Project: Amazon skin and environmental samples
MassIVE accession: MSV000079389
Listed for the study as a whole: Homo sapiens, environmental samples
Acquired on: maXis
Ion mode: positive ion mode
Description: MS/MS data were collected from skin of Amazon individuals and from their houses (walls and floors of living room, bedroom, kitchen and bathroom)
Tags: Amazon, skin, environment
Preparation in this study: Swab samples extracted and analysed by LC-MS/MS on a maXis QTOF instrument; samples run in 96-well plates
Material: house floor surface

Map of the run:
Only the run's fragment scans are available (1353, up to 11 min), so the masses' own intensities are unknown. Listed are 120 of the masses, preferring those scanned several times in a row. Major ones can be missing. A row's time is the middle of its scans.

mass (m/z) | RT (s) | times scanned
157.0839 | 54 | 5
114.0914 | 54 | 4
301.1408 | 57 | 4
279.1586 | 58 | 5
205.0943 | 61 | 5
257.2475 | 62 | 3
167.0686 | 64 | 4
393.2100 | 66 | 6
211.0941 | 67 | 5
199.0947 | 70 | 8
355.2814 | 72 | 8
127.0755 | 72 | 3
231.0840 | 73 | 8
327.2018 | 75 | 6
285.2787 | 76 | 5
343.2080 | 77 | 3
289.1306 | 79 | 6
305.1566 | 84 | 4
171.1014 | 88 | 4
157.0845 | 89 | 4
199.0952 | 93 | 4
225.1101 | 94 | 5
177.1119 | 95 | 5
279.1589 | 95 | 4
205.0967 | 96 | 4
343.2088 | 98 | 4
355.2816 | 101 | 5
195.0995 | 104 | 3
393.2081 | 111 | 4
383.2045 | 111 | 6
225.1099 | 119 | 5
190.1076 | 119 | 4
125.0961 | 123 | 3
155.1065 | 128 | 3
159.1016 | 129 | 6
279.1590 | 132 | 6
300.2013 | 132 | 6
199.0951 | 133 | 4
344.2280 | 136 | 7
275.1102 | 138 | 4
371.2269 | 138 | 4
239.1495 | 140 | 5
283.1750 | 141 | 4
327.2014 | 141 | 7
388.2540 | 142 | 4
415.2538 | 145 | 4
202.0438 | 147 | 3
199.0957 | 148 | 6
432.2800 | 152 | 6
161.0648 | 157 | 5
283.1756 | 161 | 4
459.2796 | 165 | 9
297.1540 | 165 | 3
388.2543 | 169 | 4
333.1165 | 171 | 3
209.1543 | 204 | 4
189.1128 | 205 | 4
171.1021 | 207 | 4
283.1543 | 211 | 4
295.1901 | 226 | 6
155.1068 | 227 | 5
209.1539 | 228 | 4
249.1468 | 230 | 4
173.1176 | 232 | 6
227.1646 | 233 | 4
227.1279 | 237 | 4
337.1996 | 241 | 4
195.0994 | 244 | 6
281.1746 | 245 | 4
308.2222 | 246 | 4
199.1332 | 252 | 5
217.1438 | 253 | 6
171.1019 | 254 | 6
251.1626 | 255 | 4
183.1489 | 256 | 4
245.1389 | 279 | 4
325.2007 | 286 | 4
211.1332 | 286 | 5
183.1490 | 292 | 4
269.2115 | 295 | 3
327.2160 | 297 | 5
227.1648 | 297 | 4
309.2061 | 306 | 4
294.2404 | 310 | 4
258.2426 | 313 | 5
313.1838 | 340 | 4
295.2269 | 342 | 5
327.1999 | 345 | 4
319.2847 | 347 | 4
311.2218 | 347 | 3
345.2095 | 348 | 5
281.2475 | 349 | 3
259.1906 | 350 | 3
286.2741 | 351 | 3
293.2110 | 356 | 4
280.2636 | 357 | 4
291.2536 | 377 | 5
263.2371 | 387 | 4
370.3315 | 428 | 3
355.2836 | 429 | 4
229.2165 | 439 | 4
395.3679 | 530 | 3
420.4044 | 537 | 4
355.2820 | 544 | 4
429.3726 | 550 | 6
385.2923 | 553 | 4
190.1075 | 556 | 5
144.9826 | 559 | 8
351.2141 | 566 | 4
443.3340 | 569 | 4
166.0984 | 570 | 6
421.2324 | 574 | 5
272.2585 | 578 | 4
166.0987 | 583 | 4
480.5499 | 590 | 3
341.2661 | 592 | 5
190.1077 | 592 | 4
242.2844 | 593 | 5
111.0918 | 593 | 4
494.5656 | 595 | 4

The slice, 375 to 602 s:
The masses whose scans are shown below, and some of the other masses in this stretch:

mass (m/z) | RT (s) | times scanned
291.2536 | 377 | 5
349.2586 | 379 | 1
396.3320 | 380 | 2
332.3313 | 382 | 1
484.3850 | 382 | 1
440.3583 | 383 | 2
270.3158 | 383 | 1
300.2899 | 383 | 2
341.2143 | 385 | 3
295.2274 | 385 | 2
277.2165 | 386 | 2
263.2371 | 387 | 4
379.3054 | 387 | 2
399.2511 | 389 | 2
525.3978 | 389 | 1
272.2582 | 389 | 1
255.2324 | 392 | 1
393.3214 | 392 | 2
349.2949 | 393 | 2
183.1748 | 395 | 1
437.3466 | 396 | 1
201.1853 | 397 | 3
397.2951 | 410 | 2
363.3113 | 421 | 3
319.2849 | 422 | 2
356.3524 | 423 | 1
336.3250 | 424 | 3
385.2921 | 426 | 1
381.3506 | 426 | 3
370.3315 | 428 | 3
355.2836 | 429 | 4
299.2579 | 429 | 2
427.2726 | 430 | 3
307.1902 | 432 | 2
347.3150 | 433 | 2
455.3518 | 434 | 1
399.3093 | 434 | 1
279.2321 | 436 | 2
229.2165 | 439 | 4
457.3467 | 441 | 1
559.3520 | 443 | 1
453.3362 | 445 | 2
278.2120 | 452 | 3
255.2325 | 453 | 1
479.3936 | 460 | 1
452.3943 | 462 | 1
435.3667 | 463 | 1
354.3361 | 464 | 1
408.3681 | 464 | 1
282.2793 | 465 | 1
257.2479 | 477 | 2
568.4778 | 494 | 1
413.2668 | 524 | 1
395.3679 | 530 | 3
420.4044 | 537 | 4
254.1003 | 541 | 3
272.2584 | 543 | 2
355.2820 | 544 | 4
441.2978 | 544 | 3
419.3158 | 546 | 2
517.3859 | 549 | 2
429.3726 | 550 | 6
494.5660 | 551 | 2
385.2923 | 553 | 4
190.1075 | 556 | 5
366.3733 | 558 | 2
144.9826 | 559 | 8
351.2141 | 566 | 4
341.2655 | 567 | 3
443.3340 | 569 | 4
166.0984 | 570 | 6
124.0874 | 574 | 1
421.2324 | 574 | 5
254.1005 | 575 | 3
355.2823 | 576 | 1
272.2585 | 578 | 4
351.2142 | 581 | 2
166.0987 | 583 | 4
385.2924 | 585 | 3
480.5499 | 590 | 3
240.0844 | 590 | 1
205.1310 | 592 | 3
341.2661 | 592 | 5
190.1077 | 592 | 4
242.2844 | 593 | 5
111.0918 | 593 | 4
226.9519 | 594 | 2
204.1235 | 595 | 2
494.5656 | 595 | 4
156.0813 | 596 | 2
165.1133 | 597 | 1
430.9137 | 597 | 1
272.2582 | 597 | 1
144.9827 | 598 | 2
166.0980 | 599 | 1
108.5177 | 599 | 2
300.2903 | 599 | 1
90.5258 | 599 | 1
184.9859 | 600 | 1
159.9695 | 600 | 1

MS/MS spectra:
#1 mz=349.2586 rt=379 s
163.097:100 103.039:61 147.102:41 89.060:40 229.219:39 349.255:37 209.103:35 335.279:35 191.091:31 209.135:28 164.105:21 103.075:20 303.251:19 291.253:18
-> Likely formula C18H36O6 ([M+H]+, ion C18H37O6+).
Chance of each structure for C18H36O6 [M+H]+:
  Lauryl glucoside, CCCCCCCCCCCCOC1OC(CO)C(O)C(O)C1O 0.09
  CC(C)(C)CCOCCOCCOCCOCC(=O)OC(C)(C)C 0.07
  2-[2-[2-(2-decan-3-yloxyethoxy)ethoxy]ethoxy]acetic acid, CCCCCCCC(CC)OCCOCCOCCOCC(=O)O 0.07
  2-[2-[2-(2-decoxyethoxy)ethoxy]ethoxy]acetic acid, CCCCCCCCCCOCCOCCOCCOCC(=O)O 0.05
  tert-butyl 2-[2-[2-(2-hexoxyethoxy)ethoxy]ethoxy]acetate, CCCCCCOCCOCCOCCOCC(=O)OC(C)(C)C 0.05
  not listed 0.67
Peaks:
  89.060 C4H9O2+
  103.039 C4H7O3+
  103.075 C5H11O2+
  147.102 C7H15O3+
  163.097 C7H15O4+
  191.091 C8H15O5+
  209.103 C8H17O6+
  291.253 C16H35O4+ (C2H2O2 lost)
  303.251 C17H35O4+ (CH2O2 lost)
  349.255 C18H37O6+ (precursor)

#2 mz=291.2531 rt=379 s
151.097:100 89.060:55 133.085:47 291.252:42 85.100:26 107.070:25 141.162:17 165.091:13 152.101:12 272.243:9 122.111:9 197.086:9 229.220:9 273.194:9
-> Likely formula C16H34O4 ([M+H]+, ion C16H35O4+). Likely class: Organooxygen compounds.
Chance of each structure for C16H34O4 [M+H]+:
  2-[2-(2-decoxyethoxy)ethoxy]ethanol, CCCCCCCCCCOCCOCCOCCO 0.29
  2-[2-[2-(3-methylnonoxy)ethoxy]ethoxy]ethanol, CCCCCCC(C)CCOCCOCCOCCO 0.04
  2-[2-[2-(2-methylnonoxy)ethoxy]ethoxy]ethanol, CCCCCCCC(C)COCCOCCOCCO 0.03
  not listed 0.64
Peaks:
  107.070 C4H11O3+
  151.097 C6H15O4+
  291.252 C16H35O4+ (precursor)

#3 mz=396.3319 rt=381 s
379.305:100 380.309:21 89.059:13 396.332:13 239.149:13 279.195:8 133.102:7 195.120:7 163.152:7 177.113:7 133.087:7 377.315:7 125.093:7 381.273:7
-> Likely formula C20H42O6 ([M+NH4]+, ion C20H46NO6+). Likely class: Organooxygen compounds. This scan alone may not settle the call.
Chance of each structure for C20H42O6 [M+NH4]+:
  2-[2-[2-[2-(2-decoxyethoxy)ethoxy]ethoxy]ethoxy]ethanol, CCCCCCCCCCOCCOCCOCCOCCOCCO 0.31
  CC(C)CCCCCCCOCCOCCOCCOCCOCCO 0.10
  CCCCCCC(C)CCOCCOCCOCCOCCOCCO 0.05
  CCCCC(C)CCCCOCCOCCOCCOCCOCCO 0.05
  CCCCCCCC(C)COCCOCCOCCOCCOCCO 0.04
  not listed 0.45
Peaks:
  89.059 C4H9O2+
  133.087 C6H13O3+
  133.102 C10H13+
  177.113 C8H17O4+
  239.149 C10H23O6+
  379.305 C20H43O6+ (NH3 lost)
  396.332 C20H46NO6+ (precursor)

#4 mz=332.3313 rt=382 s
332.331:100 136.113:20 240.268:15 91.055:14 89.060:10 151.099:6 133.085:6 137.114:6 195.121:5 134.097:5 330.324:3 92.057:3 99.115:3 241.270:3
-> [M]+ of C23H42N; a weak lead is Benzyl-dimethyl-tetradecylammonium, CCCCCCCCCCCCCC[N+](C)(C)Cc1ccccc1 or something close to it.

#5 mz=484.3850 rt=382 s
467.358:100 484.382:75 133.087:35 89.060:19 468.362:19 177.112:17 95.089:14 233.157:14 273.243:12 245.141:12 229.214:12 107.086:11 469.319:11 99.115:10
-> Tentative composition C24H54NO8+. This scan alone may not settle the call.
Chance of each structure for C24H50O8 [M+NH4]+:
  CCCCCCCCCCOCCOCCOCCOCCOCCOCCOCCO 0.24
  CCCCCCCCCCC(O)COCCOCCOCCOCCOCCOCCO 0.04
  not listed 0.72
Peaks:
  89.060 C4H9O2+
  107.086 C8H11+
  133.087 C6H13O3+
  177.112 C8H17O4+
  467.358 C24H51O8+ (NH3 lost)
  484.382 C24H54NO8+ (precursor)

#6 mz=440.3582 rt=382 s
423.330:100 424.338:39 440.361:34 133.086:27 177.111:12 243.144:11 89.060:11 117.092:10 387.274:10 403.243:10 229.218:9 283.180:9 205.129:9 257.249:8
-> [M+NH4]+ of C22H46O7; a weak lead is CCCCCCCCCCOCCOCCOCCOCCOCCOCCO or something close to it. Likely class: Organooxygen compounds. This scan alone may not settle the call.
Peaks:
  89.060 C4H9O2+
  117.092 C6H13O2+
  133.086 C6H13O3+
  177.111 C8H17O4+
  229.218 C14H29O2+
  423.330 C22H47O7+ (NH3 lost)
  440.361 C22H50NO7+ (precursor)

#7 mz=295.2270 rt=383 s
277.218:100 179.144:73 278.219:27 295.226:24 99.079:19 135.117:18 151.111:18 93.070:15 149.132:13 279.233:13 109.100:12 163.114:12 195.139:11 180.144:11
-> Tentatively the lipid FA 18:3;O (C18H30O3, [M+H]+).

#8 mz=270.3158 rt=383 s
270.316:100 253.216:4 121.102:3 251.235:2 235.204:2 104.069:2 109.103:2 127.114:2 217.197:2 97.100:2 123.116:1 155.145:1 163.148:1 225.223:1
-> Tentative composition C18H40N+.

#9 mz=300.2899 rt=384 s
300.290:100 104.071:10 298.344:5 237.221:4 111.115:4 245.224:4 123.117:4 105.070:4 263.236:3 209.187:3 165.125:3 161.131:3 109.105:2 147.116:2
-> The ion is C18H38NO2+.

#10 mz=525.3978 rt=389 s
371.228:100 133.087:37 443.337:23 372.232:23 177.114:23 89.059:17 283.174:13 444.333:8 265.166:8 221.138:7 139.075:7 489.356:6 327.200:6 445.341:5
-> Likely formula C27H56O9 ([M+H]+, ion C27H57O9+). This scan alone may not settle the call.
Chance of each structure for C27H56O9 [M+H]+:
  CCCCCCCCCCCOCCOCCOCCOCCOCCOCCOCCOCCO 0.17
  not listed 0.83
Peaks:
  89.059 C4H9O2+
  133.087 C6H13O3+
  139.075 C8H11O2+
  221.138 C10H21O5+
  265.166 C12H25O6+
  283.174 C12H27O7+
  327.200 C14H31O8+
  371.228 C16H35O9+
  443.337 C25H47O6+

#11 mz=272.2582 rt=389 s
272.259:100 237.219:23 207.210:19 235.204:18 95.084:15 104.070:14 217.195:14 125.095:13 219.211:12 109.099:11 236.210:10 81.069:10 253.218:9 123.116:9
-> The ion is C16H34NO2+.

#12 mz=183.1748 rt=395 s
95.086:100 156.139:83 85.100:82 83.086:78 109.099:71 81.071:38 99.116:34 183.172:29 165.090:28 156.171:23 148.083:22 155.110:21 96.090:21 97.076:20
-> The ion is C12H23O+. This scan alone may not settle the call. Some main peaks are unassigned, so the spectrum may be mixed.

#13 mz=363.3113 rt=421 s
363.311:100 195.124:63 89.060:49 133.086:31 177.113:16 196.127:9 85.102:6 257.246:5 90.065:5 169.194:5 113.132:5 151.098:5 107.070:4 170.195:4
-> C20H42O5, [M+H]+: 3,6,9,12-Tetraoxatetracosan-1-ol or an isomer (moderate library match). CCCCCCCCCCCCOCCOCCOCCOCCO The spectrum does not place double bonds or branches.
Peaks:
  195.124 C8H19O5+
  257.246 C16H33O2+
  363.311 C20H43O5+ (precursor)

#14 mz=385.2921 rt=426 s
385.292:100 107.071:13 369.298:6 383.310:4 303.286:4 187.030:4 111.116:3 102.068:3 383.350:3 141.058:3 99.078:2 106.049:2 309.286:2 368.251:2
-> Appears at about the same time as scan 13, and the two masses fit one molecule, C20H42O5, as [M+H]+ there and [M+Na]+ here. The ion is then C20H42NaO5+.

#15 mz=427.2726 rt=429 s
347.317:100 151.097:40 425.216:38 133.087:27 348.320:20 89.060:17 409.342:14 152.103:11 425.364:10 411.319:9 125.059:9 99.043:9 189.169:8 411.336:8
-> [M+H]+ of C20H42O7S; a weak lead is 2-[2-(2-tetradecoxyethoxy)ethoxy]ethyl hydrogen sulfate, CCCCCCCCCCCCCCOCCOCCOCCOS(=O)(=O)O or something close to it. Likely class: Organic sulfuric acids and derivatives.
Peaks:
  89.060 C4H9O2+
  125.059 C7H9O2+
  151.097 C6H15O4+
  347.317 C20H43O4+ (SO3 lost)

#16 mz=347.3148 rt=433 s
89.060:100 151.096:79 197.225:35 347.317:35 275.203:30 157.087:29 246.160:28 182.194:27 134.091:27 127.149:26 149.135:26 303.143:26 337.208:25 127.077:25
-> The ion is C20H43O4+. This scan alone may not settle the call. Some main peaks are unassigned, so the spectrum may be mixed.

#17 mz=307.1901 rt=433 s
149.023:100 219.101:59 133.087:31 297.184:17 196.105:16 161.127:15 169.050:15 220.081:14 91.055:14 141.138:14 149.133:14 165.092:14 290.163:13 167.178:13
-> [M+H]+ of C18H26O4; a weak lead is Dipentyl phthalate, CCCCCOC(=O)c1ccccc1C(=O)OCCCCC or something close to it.

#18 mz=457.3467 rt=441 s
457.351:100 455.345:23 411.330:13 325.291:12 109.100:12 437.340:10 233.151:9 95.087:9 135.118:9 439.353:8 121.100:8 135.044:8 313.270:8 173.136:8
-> Losses from the precursor: HF to 437.340. Fragments with one fitting formula: 135.118 C10H15+.

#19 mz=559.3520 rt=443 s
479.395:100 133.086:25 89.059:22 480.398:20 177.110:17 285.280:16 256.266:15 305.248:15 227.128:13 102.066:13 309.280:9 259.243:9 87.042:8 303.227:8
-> Likely formula C26H54O10S ([M+H]+, ion C26H55O10S+). This scan alone may not settle the call.
Chance of each structure for C26H54O10S [M+H]+:
  CCCCCCCCCCCCCCOCCOCCOCCOCCOCCOCCOS(=O)(=O)O 0.37
  not listed 0.63
Peaks:
  89.059 C4H9O2+
  133.086 C6H13O3+
  227.128 C12H19O4+
  259.243 C19H31+
  285.280 C18H37O2+
  305.248 C20H33O2+
  479.395 C26H55O7+ (SO3 lost)

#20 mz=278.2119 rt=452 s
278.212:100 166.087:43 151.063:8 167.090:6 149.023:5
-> [M+H]+ of C17H27NO2, probably 2-Ethylhexyl 4-(dimethylamino)benzoate, CCCCC(CC)COC(=O)c1ccc(N(C)C)cc1. Likely class: Benzene and substituted derivatives.
Chance of each structure for C17H27NO2 [M+H]+:
  2-Ethylhexyl 4-(dimethylamino)benzoate, CCCCC(CC)COC(=O)c1ccc(N(C)C)cc1 0.80
  octyl 4-(dimethylamino)benzoate, CCCCCCCCOC(=O)c1ccc(N(C)C)cc1 0.08
  not listed 0.12
Peaks:
  151.063 C8H9NO2+•
  166.087 C9H12NO2+ (piece *OC(=O)c1ccc(N(C)C)cc1)
  278.212 C17H28NO2+ (precursor)

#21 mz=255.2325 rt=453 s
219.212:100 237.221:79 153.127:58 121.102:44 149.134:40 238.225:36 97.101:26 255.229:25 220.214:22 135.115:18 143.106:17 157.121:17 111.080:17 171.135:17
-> Tentatively the lipid FA 16:1 (C16H30O2, [M+H]+).
Peaks:
  97.101 C7H13+
  111.080 C7H11O+
  121.102 C9H13+
  143.106 C8H15O2+
  153.127 C10H17O+
  219.212 C16H27+ (2 H2O lost)
  237.221 C16H29O+ (H2O lost)

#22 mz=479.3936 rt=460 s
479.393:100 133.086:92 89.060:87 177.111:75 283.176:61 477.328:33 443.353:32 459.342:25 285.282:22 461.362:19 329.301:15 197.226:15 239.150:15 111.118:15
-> Likely formula C26H54O7 ([M+H]+, ion C26H55O7+).

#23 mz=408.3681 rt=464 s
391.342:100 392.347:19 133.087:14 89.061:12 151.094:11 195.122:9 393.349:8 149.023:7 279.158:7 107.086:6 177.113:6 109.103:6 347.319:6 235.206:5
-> Tentative composition C22H50NO5+. This ion alone may not settle the call.
Peaks:
  107.086 C8H11+
  195.122 C8H19O5+
  391.342 C22H47O5+ (NH3 lost)

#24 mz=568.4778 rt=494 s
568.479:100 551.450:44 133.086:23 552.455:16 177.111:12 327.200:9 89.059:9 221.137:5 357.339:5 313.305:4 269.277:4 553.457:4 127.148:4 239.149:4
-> [M+NH4]+ of C30H62O8; a weak lead is CCCCCCCCCCCCCCCCOCCOCCOCCOCCOCCOCCOCCO or something close to it.
Peaks:
  127.148 C9H19+
  239.149 C10H23O6+
  327.200 C14H31O8+
  551.450 C30H63O8+ (NH3 lost)
  568.479 C30H66NO8+ (precursor)

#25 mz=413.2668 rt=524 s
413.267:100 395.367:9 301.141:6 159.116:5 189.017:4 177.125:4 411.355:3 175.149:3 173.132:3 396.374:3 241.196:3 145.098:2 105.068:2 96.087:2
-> Tentative composition C24H38NaO4+.

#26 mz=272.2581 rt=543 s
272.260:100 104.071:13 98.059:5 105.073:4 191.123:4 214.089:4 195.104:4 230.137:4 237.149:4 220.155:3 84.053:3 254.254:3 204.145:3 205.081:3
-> The ion is C16H34NO2+.

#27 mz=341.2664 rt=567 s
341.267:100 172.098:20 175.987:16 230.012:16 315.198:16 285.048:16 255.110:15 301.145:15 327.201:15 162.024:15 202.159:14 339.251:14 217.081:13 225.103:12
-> Unassigned.

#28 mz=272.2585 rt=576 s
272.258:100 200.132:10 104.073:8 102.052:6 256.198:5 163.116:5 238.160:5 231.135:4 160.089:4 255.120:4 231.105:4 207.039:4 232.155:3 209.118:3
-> Tentative composition C16H34NO2+.

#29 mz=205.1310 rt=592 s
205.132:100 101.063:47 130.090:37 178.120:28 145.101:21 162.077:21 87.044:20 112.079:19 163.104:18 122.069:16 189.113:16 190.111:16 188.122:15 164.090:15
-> Losses from the precursor: HCN to 178.120.

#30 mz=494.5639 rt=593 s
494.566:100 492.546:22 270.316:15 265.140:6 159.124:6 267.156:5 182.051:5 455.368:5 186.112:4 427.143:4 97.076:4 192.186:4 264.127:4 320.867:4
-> Tentative composition C34H72N+. This scan alone may not settle the call.

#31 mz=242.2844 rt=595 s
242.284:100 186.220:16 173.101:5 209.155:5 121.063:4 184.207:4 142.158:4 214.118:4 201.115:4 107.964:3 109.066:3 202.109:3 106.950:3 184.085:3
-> The ion is C16H36N+.

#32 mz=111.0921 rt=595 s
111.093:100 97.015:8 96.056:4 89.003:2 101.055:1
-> Tentative composition C6H11N2+.

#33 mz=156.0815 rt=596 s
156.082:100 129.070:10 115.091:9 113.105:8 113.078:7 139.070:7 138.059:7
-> Tentative composition C11H10N+. This scan alone may not settle the call.

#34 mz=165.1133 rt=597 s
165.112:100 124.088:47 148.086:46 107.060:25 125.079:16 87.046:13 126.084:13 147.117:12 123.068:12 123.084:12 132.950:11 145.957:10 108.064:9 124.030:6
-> The ion is C8H13N4+. This scan alone may not settle the call.

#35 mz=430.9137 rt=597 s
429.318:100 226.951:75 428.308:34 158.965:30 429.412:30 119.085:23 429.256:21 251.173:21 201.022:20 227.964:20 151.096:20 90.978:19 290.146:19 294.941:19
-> Reads as salt cluster ion. This scan alone may not settle the call.

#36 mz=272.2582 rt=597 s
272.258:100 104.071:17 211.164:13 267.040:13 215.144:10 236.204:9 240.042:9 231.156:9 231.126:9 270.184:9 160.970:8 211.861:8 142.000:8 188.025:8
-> Tentative composition C16H34NO2+.

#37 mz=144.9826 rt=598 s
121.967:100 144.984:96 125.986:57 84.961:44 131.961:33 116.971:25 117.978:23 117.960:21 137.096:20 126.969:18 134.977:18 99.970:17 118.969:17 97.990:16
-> Tentative composition C5H2N2NaS+. This scan alone may not settle the call. Some main peaks are unassigned, so the spectrum may be mixed.

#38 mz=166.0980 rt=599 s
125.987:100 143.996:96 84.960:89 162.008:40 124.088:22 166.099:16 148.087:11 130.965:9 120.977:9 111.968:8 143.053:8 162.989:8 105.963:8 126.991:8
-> Tentative composition C8H12N3O+. This scan alone may not settle the call. Some main peaks are unassigned, so the spectrum may be mixed.

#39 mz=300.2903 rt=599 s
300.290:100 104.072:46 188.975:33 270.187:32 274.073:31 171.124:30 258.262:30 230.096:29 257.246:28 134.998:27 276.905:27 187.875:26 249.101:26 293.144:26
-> The ion is C18H38NO2+. Some main peaks are unassigned, so the spectrum may be mixed.

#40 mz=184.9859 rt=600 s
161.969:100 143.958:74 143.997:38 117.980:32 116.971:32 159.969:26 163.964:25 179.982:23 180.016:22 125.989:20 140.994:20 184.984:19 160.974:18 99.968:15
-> Reads as inorganic or metal-containing ion. This scan alone may not settle the call.

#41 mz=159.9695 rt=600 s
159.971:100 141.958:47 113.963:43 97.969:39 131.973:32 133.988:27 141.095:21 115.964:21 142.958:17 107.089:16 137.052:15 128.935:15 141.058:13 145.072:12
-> Tentative composition C4H2NO4S+. This scan alone may not settle the call.

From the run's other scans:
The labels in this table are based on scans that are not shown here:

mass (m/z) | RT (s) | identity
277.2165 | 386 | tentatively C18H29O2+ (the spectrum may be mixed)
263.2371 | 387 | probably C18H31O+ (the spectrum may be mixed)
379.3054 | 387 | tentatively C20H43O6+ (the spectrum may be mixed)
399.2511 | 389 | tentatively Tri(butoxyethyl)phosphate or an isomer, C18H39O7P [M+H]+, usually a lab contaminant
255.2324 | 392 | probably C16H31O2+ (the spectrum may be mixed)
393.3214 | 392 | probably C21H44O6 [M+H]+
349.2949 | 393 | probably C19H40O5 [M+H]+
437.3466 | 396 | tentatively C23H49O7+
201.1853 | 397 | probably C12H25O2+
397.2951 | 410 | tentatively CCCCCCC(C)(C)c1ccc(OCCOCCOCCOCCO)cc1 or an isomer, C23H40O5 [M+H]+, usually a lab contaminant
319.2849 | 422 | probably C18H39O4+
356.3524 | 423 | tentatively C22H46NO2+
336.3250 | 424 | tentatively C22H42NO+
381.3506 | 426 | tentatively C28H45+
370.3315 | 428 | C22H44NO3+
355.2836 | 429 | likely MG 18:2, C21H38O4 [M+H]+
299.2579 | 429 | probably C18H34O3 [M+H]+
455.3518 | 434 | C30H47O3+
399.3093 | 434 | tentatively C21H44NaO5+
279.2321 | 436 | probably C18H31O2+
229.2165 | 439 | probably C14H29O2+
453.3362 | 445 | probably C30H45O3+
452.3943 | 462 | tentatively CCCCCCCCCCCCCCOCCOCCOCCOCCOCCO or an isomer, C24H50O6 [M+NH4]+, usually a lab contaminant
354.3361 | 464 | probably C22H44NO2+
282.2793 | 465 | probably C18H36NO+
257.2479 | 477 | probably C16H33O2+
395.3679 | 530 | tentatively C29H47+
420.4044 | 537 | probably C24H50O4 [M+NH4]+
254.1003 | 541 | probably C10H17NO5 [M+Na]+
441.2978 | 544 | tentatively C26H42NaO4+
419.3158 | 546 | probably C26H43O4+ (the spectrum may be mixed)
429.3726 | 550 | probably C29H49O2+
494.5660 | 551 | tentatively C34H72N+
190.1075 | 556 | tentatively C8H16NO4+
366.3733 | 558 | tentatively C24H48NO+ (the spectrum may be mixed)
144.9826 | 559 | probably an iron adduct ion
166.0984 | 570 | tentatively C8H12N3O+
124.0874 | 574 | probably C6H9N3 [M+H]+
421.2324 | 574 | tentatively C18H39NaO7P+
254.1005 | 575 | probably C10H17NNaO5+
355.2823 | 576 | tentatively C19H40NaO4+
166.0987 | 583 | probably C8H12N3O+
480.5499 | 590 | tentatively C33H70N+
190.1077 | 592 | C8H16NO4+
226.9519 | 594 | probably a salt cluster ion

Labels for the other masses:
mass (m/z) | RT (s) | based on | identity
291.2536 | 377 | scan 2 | probably C16H34O4 [M+H]+
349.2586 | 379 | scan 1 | probably C18H36O6 [M+H]+
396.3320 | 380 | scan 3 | probably C20H42O6 [M+NH4]+
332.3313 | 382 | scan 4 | tentatively Benzyl-dimethyl-tetradecylammonium or an isomer, C23H42N [M]+, usually a lab contaminant
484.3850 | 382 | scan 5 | tentatively C24H54NO8+
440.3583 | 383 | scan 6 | tentatively CCCCCCCCCCOCCOCCOCCOCCOCCOCCO or an isomer, C22H46O7 [M+NH4]+, usually a lab contaminant
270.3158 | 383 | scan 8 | tentatively C18H40N+
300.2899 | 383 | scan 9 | probably C18H38NO2+
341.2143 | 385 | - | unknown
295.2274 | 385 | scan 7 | tentatively FA 18:3;O, C18H30O3 [M+H]+
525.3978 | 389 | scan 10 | probably C27H56O9 [M+H]+
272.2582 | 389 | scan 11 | probably C16H34NO2+
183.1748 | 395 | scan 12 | probably C12H23O+ (the spectrum may be mixed)
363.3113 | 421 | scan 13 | tentatively 3,6,9,12-Tetraoxatetracosan-1-ol or an isomer, C20H42O5 [M+H]+, usually a lab contaminant
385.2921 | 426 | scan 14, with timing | probably [M+Na]+ of the molecule that gives 363.3113 (tentatively 3,6,9,12-Tetraoxatetracosan-1-ol or an isomer), usually a lab contaminant
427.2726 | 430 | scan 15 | tentatively 2-[2-(2-tetradecoxyethoxy)ethoxy]ethyl hydrogen sulfate or an isomer, C20H42O7S [M+H]+, usually a lab contaminant
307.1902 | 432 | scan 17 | tentatively Dipentyl phthalate or an isomer, C18H26O4 [M+H]+, usually a lab contaminant
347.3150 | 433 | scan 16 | probably C20H43O4+ (the spectrum may be mixed)
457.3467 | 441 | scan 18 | unknown
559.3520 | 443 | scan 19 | probably C26H54O10S [M+H]+
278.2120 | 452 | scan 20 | likely 2-Ethylhexyl 4-(dimethylamino)benzoate, C17H27NO2 [M+H]+
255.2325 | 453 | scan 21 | tentatively FA 16:1, C16H30O2 [M+H]+
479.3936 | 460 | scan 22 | probably C26H54O7 [M+H]+
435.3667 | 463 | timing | probably [M+H]+ of the molecule that gives 452.3943 (tentatively CCCCCCCCCCCCCCOCCOCCOCCOCCOCCO or an isomer), usually a lab contaminant
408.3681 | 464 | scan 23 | tentatively C22H50NO5+
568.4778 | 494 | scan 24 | tentatively CCCCCCCCCCCCCCCCOCCOCCOCCOCCOCCOCCOCCO or an isomer, C30H62O8 [M+NH4]+, usually a lab contaminant
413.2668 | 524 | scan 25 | tentatively C24H38NaO4+
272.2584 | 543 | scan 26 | probably C16H34NO2+
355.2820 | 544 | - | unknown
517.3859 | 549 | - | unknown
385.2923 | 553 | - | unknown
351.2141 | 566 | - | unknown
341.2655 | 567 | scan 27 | unknown
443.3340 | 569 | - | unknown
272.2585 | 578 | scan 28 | tentatively C16H34NO2+
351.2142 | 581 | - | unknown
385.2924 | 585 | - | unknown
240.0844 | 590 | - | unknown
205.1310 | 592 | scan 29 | unknown
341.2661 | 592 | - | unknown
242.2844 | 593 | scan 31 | probably C16H36N+
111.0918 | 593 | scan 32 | tentatively C6H11N2+
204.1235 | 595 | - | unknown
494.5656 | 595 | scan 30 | tentatively C34H72N+
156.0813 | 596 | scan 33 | tentatively C11H10N+
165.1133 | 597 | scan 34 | probably C8H13N4+
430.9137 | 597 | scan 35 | probably a salt cluster ion
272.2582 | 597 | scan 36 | tentatively C16H34NO2+
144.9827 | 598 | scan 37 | tentatively C5H2N2NaS+ (the spectrum may be mixed)
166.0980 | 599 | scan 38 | tentatively C8H12N3O+ (the spectrum may be mixed)
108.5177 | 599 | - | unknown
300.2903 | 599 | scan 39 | probably C18H38NO2+ (the spectrum may be mixed)
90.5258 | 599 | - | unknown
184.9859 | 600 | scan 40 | probably an inorganic or metal-containing ion
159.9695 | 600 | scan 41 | tentatively C4H2NO4S+

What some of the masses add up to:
- At 421 s, 2 masses probably come from one molecule, tentatively 3,6,9,12-Tetraoxatetracosan-1-ol or an isomer (C20H42O5), usually a lab contaminant: 363.3113 [M+H]+ and 385.2921 [M+Na]+.
- At 462 s, 2 masses probably come from one molecule, tentatively CCCCCCCCCCCCCCOCCOCCOCCOCCOCCO or an isomer (C24H50O6), usually a lab contaminant: 452.3943 [M+NH4]+ and 435.3667 [M+H]+.